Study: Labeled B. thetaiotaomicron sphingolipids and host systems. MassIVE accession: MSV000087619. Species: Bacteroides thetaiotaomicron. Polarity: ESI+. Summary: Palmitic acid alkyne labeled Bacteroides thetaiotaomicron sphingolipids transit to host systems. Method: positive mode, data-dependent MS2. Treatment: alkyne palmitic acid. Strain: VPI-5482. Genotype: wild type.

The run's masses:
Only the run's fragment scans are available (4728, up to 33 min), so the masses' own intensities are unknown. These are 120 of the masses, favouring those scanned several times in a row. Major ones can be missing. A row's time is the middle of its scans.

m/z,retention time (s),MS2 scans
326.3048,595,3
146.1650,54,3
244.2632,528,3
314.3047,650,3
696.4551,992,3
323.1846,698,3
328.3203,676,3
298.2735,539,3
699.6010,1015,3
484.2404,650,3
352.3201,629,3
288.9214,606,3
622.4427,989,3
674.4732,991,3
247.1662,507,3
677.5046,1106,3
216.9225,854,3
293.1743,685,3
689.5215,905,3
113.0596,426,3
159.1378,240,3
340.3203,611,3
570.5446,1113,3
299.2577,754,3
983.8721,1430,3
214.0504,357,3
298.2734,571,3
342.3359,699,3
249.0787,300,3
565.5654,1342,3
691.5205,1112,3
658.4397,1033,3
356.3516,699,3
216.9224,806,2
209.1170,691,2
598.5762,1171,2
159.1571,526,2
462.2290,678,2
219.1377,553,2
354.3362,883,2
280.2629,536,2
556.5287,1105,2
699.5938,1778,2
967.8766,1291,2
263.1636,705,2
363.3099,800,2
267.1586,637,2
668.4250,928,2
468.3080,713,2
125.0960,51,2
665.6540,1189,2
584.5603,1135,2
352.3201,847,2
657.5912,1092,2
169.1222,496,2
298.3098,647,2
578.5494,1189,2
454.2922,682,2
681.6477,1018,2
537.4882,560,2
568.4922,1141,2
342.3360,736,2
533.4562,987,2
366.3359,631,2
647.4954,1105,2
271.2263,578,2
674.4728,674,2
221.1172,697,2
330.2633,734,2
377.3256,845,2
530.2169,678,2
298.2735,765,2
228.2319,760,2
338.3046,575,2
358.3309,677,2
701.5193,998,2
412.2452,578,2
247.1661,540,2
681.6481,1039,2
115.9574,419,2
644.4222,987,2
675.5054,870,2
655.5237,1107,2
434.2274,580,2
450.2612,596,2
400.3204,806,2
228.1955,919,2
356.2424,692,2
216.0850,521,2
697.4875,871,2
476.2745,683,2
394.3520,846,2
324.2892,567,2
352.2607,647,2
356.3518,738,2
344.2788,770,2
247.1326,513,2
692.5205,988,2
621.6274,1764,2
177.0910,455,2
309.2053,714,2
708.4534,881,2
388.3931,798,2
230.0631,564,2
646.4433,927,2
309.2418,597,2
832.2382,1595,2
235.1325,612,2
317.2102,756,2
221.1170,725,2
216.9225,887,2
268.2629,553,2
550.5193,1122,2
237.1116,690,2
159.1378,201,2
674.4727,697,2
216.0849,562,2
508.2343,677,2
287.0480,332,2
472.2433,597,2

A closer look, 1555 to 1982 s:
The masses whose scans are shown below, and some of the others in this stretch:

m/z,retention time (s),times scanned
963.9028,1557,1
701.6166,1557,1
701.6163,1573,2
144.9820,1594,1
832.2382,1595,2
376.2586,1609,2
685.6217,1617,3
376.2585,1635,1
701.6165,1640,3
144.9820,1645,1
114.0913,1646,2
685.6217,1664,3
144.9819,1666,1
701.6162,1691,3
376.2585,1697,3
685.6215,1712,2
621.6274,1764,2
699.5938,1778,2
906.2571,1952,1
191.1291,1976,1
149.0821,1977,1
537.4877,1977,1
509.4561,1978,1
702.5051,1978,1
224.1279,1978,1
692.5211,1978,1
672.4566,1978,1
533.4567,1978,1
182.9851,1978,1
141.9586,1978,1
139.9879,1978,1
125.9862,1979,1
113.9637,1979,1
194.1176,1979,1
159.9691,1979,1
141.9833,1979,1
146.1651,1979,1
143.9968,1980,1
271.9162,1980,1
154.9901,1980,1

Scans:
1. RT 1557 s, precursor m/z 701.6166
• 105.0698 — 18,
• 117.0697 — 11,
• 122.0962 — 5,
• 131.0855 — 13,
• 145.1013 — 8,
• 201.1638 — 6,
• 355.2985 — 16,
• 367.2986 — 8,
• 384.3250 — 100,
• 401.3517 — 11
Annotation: Tentative composition C44H81N2O4+. (p = 0.67).
Possible structures for C44H80N2O4 [M+H]+ (probability):
0.52 CCCCCCC(O)CCCCCCCCCCC(=O)NCc1cccc(CNC(=O)CCCCCCCCCCC(O)CCCCCC)c1
0.48 none of these
Peak assignments:
401.3517 = C26H45N2O+
384.3250 = C26H42NO+
367.2986 = C26H39O+
355.2985 = C25H39O+
201.1638 = C15H21+
145.1013 = C11H13+
131.0855 = C10H11+
122.0962 = C8H12N+
117.0697 = C9H9+
105.0698 = C8H9+

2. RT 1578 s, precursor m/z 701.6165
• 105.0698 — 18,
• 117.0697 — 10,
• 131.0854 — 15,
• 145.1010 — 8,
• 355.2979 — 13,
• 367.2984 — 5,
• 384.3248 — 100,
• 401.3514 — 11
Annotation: Tentative composition C44H81N2O4+. (p = 0.67).
Possible structures for C44H80N2O4 [M+H]+ (probability):
0.52 CCCCCCC(O)CCCCCCCCCCC(=O)NCc1cccc(CNC(=O)CCCCCCCCCCC(O)CCCCCC)c1
0.48 none of these
Peak assignments:
401.3514 = C26H45N2O+
384.3248 = C26H42NO+
367.2984 = C26H39O+
145.1010 = C11H13+
131.0854 = C10H11+
117.0697 = C9H9+
105.0698 = C8H9+

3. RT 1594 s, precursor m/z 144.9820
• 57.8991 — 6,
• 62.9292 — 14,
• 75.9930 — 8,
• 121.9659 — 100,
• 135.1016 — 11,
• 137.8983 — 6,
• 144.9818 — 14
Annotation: Reads as inorganic or metal-containing ion. (p = 0.65)

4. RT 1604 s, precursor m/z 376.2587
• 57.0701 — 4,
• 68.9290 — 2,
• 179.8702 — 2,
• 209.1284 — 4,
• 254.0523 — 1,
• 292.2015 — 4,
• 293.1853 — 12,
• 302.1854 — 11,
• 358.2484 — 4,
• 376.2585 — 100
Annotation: [M+H]+ of C21H33N3O3, probably CC(C)(C)C(=O)Nc1cc(NC(=O)C(C)(C)C)cc(NC(=O)C(C)(C)C)c1. (p = 0.74).
Possible structures for C21H33N3O3 [M+H]+ (probability):
0.74 CC(C)(C)C(=O)Nc1cc(NC(=O)C(C)(C)C)cc(NC(=O)C(C)(C)C)c1
0.26 none of these
Peak assignments:
376.2585 = precursor
358.2484 = C21H32N3O2+ (loss of H2O)
302.1854 = C17H24N3O2+ (loss of C4H10O)
293.1853 = C16H25N2O3+ (loss of C5H9N)
292.2015 = C16H26N3O2+ (loss of C5H8O)
209.1284 = C11H17N2O2+ (loss of C10H17NO)
57.0701 = C4H9+

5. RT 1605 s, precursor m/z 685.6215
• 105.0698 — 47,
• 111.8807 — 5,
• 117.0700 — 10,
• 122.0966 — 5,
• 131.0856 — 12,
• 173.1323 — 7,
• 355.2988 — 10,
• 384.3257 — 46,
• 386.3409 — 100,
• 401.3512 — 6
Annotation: Tentative composition C44H81N2O3+. (p = 0.67).
Possible structures for C44H80N2O3 [M+H]+ (probability):
0.15 CCCCCCCCCCCCCCCCCC(=O)NCc1cccc(CNC(=O)CCCCCCCCCCC(O)CCCCCC)c1
0.04 CCCCCCCCCCCCCCCCCC(=O)NCc1ccc(CNC(=O)CCCCCCCCCCC(O)CCCCCC)cc1 (in silico)
0.81 none of these
Peak assignments:
401.3512 = C26H45N2O+
386.3409 = C26H44NO+
384.3257 = C26H42NO+
355.2988 = C25H39O+
173.1323 = C13H17+
131.0856 = C10H11+
122.0966 = C8H12N+
117.0700 = C9H9+
105.0698 = C8H9+

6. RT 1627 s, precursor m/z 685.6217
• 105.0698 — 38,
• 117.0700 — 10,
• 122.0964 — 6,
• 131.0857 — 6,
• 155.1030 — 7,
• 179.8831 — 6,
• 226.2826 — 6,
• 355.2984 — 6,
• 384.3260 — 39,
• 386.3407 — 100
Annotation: Formula candidates: C44H81N2O3+, score 0.16. By mass alone: 131.0857 C10H11+, 122.0964 C8H12N+, 117.0700 C9H9+, 105.0698 C8H9+.

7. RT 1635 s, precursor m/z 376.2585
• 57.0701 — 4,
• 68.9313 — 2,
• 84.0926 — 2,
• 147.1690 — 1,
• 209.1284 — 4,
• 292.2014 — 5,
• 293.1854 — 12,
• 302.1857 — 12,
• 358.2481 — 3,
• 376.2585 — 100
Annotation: [M+H]+ of C21H33N3O3, probably CC(C)(C)C(=O)Nc1cc(NC(=O)C(C)(C)C)cc(NC(=O)C(C)(C)C)c1. (p = 0.75).
Possible structures for C21H33N3O3 [M+H]+ (probability):
0.75 CC(C)(C)C(=O)Nc1cc(NC(=O)C(C)(C)C)cc(NC(=O)C(C)(C)C)c1
0.25 none of these
Peak assignments:
376.2585 = precursor
358.2481 = C21H32N3O2+ (loss of H2O)
302.1857 = C17H24N3O2+ (loss of C4H10O)
293.1854 = C16H25N2O3+ (loss of C5H9N)
292.2014 = C16H26N3O2+ (loss of C5H8O)
209.1284 = C11H17N2O2+ (loss of C10H17NO)
57.0701 = C4H9+

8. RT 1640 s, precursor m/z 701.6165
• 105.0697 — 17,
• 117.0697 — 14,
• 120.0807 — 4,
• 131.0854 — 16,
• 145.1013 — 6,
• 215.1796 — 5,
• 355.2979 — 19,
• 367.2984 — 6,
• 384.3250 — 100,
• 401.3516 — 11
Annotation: Tentative composition C44H81N2O4+. (p = 0.67). Likely class: Fatty Acyls.
Possible structures for C44H80N2O4 [M+H]+ (probability):
0.53 CCCCCCC(O)CCCCCCCCCCC(=O)NCc1cccc(CNC(=O)CCCCCCCCCCC(O)CCCCCC)c1
0.47 none of these
Peak assignments:
401.3516 = C26H45N2O+
384.3250 = C26H42NO+
367.2984 = C26H39O+
215.1796 = C16H23+
145.1013 = C11H13+
131.0854 = C10H11+
120.0807 = C8H10N+
117.0697 = C9H9+
105.0697 = C8H9+

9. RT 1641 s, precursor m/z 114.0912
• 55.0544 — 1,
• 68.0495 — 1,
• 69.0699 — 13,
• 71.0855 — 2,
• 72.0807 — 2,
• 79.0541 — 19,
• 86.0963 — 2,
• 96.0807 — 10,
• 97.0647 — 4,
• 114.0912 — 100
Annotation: Likely Caprolactam, OC1=NCCCCC1 or a close isomer (C6H11NO, [M+H]+). (p = 0.74).
Possible structures for C6H11NO [M+H]+ (probability):
0.36 Caprolactam, OC1=NCCCCC1
0.07 Cyclohexanone oxime, ON=C1CCCCC1
0.57 none of these
Peak assignments:
114.0912 = precursor
97.0647 = C6H9O+ (loss of NH3)
96.0807 = C6H10N+ (loss of H2O)
86.0963 = C5H12N+ (loss of CO)
79.0541 = C6H7+ (loss of H2O + NH3)
72.0807 = C4H10N+ (loss of C2H2O)
71.0855 = C5H11+ (loss of HNCO)
69.0699 = C5H9+ (loss of CH3NO)
68.0495 = C4H6N+ (loss of C2H6O)
55.0544 = C4H7+ (loss of C2H5NO)

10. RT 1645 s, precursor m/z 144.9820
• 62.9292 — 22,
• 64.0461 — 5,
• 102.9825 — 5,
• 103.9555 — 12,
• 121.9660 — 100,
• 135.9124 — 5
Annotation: Reads as inorganic or metal-containing ion. (p = 0.80)

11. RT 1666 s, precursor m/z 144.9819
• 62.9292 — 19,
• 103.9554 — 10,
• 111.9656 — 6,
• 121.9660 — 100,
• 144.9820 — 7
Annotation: Reads as inorganic or metal-containing ion. (p = 0.80)

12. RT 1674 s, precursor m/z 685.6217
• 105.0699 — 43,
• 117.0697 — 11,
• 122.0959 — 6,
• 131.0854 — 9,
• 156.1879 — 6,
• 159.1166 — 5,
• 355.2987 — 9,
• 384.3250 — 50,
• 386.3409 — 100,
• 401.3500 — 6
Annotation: Tentative composition C44H81N2O3+. (p = 0.67).
Possible structures for C44H80N2O3 [M+H]+ (probability):
0.15 CCCCCCCCCCCCCCCCCC(=O)NCc1cccc(CNC(=O)CCCCCCCCCCC(O)CCCCCC)c1
0.04 CCCCCCCCCCCCCCCCCC(=O)NCc1ccc(CNC(=O)CCCCCCCCCCC(O)CCCCCC)cc1 (in silico)
0.81 none of these
Peak assignments:
386.3409 = C26H44NO+
384.3250 = C26H42NO+
355.2987 = C25H39O+
159.1166 = C12H15+
131.0854 = C10H11+
122.0959 = C8H12N+
117.0697 = C9H9+
105.0699 = C8H9+

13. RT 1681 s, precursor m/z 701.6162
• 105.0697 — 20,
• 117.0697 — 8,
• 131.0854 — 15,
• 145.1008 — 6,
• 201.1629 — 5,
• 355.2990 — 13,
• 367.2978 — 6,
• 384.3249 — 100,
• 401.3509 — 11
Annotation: Tentative composition C44H81N2O4+. (p = 0.67).
Possible structures for C44H80N2O4 [M+H]+ (probability):
0.53 CCCCCCC(O)CCCCCCCCCCC(=O)NCc1cccc(CNC(=O)CCCCCCCCCCC(O)CCCCCC)c1
0.47 none of these
Peak assignments:
384.3249 = C26H42NO+
355.2990 = C25H39O+
201.1629 = C15H21+
145.1008 = C11H13+
131.0854 = C10H11+
117.0697 = C9H9+
105.0697 = C8H9+

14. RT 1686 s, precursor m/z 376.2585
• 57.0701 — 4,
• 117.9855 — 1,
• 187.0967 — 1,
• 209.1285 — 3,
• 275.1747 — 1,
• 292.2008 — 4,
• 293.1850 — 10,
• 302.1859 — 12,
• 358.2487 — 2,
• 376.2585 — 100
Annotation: [M+H]+ of C21H33N3O3, probably CC(C)(C)C(=O)Nc1cc(NC(=O)C(C)(C)C)cc(NC(=O)C(C)(C)C)c1. (p = 0.75).
Possible structures for C21H33N3O3 [M+H]+ (probability):
0.75 CC(C)(C)C(=O)Nc1cc(NC(=O)C(C)(C)C)cc(NC(=O)C(C)(C)C)c1
0.25 none of these
Peak assignments:
376.2585 = precursor
358.2487 = C21H32N3O2+ (loss of H2O)
302.1859 = C17H24N3O2+ (loss of C4H10O)
293.1850 = C16H25N2O3+ (loss of C5H9N)
292.2008 = C16H26N3O2+ (loss of C5H8O)
275.1747 = C16H23N2O2+ (loss of C5H11NO)
209.1285 = C11H17N2O2+ (loss of C10H17NO)
57.0701 = C4H9+

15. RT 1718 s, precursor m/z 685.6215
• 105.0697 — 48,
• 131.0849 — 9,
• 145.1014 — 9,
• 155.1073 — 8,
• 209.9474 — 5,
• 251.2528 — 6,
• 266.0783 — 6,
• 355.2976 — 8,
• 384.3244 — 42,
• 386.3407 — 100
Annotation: By mass alone: 145.1014 C11H13+, 131.0849 C10H11+, 105.0697 C8H9+.

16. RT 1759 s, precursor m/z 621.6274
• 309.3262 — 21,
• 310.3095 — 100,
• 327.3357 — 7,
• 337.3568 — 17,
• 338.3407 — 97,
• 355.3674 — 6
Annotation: Ion C40H81N2O2+, likely [M+H]+ of C40H80N2O2; structure open. (p = 0.98).
Possible structures for C40H80N2O2 [M+H]+ (probability):
0.21 CCCCCCCCCCCCCCCCCCCC(=O)NCCNC(=O)CCCCCCCCCCCCCCCCC (in silico)
0.79 none of these
Peak assignments:
355.3674 = C22H47N2O+
338.3407 = C22H44NO+
337.3568 = C22H45N2+
327.3357 = C20H43N2O+
310.3095 = C20H40NO+
309.3262 = C20H41N2+

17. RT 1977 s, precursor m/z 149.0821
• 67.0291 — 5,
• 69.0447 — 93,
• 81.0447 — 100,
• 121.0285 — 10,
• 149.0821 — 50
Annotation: Composition C7H9N4+; not identified further. (p = 0.99).
Peak assignments:
149.0821 = precursor
81.0447 = C4H5N2+ (loss of C3H4N2)
69.0447 = C3H5N2+ (loss of C4H4N2)
67.0291 = C3H3N2+ (loss of C4H6N2)

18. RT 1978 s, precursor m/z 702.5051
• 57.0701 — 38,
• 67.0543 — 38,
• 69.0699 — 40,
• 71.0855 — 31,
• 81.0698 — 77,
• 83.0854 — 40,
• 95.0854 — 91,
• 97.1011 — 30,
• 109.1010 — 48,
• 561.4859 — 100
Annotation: PE 33:2, C38H72NO8P, [M+H]+; phosphatidylethanolamine by its class-specific fragments.
Peak assignments:
561.4859 = C36H65O4+ (loss of C2H8NO4P)
109.1010 = C8H13+
97.1011 = C7H13+
95.0854 = C7H11+
83.0854 = C6H11+
81.0698 = C6H9+
71.0855 = C5H11+
69.0699 = C5H9+
67.0543 = C5H7+
57.0701 = C4H9+

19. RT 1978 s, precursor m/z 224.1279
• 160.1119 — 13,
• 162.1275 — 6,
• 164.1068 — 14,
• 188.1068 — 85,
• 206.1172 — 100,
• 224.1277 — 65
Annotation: Composition C12H18NO3+; not identified further. (p = 1.00).
Peak assignments:
224.1277 = precursor
206.1172 = C12H16NO2+ (loss of H2O)
188.1068 = C12H14NO+ (loss of 2 H2O)
164.1068 = C10H14NO+ (loss of C2H4O2)
162.1275 = C11H16N+ (loss of CH2O3)
160.1119 = C11H14N+ (loss of CH2O2 + H2O)

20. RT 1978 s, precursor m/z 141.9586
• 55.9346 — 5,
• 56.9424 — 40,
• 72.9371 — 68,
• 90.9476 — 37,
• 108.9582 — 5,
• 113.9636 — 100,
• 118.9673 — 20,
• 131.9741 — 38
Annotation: Reads as inorganic or metal-containing ion. (p = 0.80)

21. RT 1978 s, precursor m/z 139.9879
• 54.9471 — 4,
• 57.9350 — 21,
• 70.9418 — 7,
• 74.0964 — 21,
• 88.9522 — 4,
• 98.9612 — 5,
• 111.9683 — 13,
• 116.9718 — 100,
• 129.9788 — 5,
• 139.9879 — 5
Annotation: Reads as inorganic or metal-containing ion. (p = 0.80)

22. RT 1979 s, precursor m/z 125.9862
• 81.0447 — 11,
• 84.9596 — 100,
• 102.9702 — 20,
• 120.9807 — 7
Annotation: Probably not a sample metabolite as such: calcium adduct ion, CaC3H4NO2+. (p = 0.65)

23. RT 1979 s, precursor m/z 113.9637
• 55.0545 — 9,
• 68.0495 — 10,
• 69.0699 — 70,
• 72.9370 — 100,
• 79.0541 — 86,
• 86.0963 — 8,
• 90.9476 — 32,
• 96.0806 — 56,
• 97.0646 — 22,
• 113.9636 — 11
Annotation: Probably not a sample metabolite as such: iron adduct ion, FeC2H4NO+. (p = 0.97)

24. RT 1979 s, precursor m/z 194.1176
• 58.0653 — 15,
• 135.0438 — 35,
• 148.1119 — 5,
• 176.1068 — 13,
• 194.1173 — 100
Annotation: Tentatively (4-carboxyphenyl)methyl-trimethylazanium, C[N+](C)(C)Cc1ccc(C(=O)O)cc1 or a related isomer (C11H16NO2, [M]+). (p = 0.52).
Possible structures for C11H16NO2 [M]+ (probability):
0.33 (4-carboxyphenyl)methyl-trimethylazanium, C[N+](C)(C)Cc1ccc(C(=O)O)cc1
0.06 (3-carboxyphenyl)methyl-trimethylazanium, C[N+](C)(C)Cc1cccc(C(=O)O)c1
0.61 none of these
Peak assignments:
194.1173 = precursor
176.1068 = C11H14NO+ (loss of H2O)
148.1119 = C10H14N+ (loss of CH2O2)
135.0438 = C8H7O2+ (loss of C3H9N)
58.0653 = C3H8N+ (loss of C8H8O2)

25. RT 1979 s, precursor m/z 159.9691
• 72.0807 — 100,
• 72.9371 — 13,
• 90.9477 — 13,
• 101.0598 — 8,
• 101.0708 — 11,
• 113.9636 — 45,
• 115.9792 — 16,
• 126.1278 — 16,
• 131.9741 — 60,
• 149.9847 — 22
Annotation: Mass differences fit CO to 131.9741, CO2 to 115.9792, CH2O2 to 113.9636.

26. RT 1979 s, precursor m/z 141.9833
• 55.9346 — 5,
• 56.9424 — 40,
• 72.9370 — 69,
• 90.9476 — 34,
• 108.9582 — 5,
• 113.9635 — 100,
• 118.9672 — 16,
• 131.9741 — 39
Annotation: Reads as inorganic or metal-containing ion. (p = 0.80)

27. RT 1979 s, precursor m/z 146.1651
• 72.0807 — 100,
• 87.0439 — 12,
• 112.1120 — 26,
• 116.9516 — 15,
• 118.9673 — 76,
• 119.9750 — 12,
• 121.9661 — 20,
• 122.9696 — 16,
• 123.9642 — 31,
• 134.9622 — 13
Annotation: Tentatively spermidine, NCCCCNCCCN or a related isomer (C7H19N3, [M+H]+). Much of the strong signal is not assigned to this ion.

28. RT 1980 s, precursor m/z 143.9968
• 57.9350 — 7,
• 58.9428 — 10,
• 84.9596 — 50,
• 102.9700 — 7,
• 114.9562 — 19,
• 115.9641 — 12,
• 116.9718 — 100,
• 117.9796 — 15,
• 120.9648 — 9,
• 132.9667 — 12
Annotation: Reads as inorganic or metal-containing ion. (p = 0.80)

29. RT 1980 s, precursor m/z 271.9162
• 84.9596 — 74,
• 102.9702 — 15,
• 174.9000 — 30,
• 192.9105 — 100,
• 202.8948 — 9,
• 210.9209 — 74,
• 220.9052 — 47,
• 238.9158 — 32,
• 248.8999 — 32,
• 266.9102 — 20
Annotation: Reads as inorganic or metal-containing ion. (p = 0.80)

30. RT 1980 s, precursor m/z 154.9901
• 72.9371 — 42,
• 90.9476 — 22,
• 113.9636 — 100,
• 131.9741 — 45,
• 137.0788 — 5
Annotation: Reads as inorganic or metal-containing ion. (p = 0.80)

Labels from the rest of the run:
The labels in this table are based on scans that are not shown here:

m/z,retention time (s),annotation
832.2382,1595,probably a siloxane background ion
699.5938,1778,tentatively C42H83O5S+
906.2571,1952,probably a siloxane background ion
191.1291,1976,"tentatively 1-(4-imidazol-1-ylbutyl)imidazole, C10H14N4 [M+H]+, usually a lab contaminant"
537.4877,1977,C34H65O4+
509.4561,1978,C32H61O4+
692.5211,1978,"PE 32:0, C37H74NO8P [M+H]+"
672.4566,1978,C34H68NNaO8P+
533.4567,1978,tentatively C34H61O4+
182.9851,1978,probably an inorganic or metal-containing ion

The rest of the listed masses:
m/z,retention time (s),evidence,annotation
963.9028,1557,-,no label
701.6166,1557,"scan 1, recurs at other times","tentatively C44H81N2O4+ (perhaps background, or a peak's tail)"
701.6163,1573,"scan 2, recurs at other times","tentatively C44H81N2O4+ (perhaps background, or a peak's tail)"
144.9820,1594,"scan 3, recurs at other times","probably an inorganic or metal-containing ion (perhaps background, or a peak's tail)"
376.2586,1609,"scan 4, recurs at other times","likely CC(C)(C)C(=O)Nc1cc(NC(=O)C(C)(C)C)cc(NC(=O)C(C)(C)C)c1, C21H33N3O3 [M+H]+, usually a lab contaminant (perhaps background, or a peak's tail)"
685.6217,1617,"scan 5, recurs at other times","tentatively C44H81N2O3+ (perhaps background, or a peak's tail)"
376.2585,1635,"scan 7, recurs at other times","likely CC(C)(C)C(=O)Nc1cc(NC(=O)C(C)(C)C)cc(NC(=O)C(C)(C)C)c1, C21H33N3O3 [M+H]+, usually a lab contaminant (perhaps background, or a peak's tail)"
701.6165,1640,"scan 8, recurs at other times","tentatively C44H81N2O4+ (perhaps background, or a peak's tail)"
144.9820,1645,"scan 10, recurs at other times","probably an inorganic or metal-containing ion (perhaps background, or a peak's tail)"
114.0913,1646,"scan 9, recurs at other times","likely Caprolactam or an isomer, C6H11NO [M+H]+, usually a lab contaminant (perhaps background, or a peak's tail)"
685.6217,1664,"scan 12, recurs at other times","tentatively C44H81N2O3+ (perhaps background, or a peak's tail)"
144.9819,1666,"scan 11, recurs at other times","probably an inorganic or metal-containing ion (perhaps background, or a peak's tail)"
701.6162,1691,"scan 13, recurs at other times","tentatively C44H81N2O4+ (perhaps background, or a peak's tail)"
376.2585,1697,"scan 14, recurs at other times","likely CC(C)(C)C(=O)Nc1cc(NC(=O)C(C)(C)C)cc(NC(=O)C(C)(C)C)c1, C21H33N3O3 [M+H]+, usually a lab contaminant (perhaps background, or a peak's tail)"
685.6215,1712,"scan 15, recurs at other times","no label (perhaps background, or a peak's tail)"
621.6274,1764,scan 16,probably C40H80N2O2 [M+H]+
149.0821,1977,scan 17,C7H9N4+
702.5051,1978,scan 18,"PE 33:2, C38H72NO8P [M+H]+"
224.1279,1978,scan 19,C12H18NO3+
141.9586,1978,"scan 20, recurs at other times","probably an inorganic or metal-containing ion (perhaps background, or a peak's tail)"
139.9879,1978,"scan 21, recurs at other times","probably an inorganic or metal-containing ion (perhaps background, or a peak's tail)"
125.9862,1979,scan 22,probably a calcium adduct ion
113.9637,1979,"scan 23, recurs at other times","probably an iron adduct ion (perhaps background, or a peak's tail)"
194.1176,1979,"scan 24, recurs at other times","tentatively (4-carboxyphenyl)methyl-trimethylazanium or an isomer, C11H16NO2 [M]+, usually a lab contaminant (perhaps background, or a peak's tail)"
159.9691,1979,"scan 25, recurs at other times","no label (perhaps background, or a peak's tail)"
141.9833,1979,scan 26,probably an inorganic or metal-containing ion
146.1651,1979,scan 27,"tentatively spermidine or an isomer, C7H19N3 [M+H]+ (the spectrum may be mixed)"
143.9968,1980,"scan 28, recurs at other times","probably an inorganic or metal-containing ion (perhaps background, or a peak's tail)"
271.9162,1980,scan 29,probably an inorganic or metal-containing ion
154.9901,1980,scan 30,probably an inorganic or metal-containing ion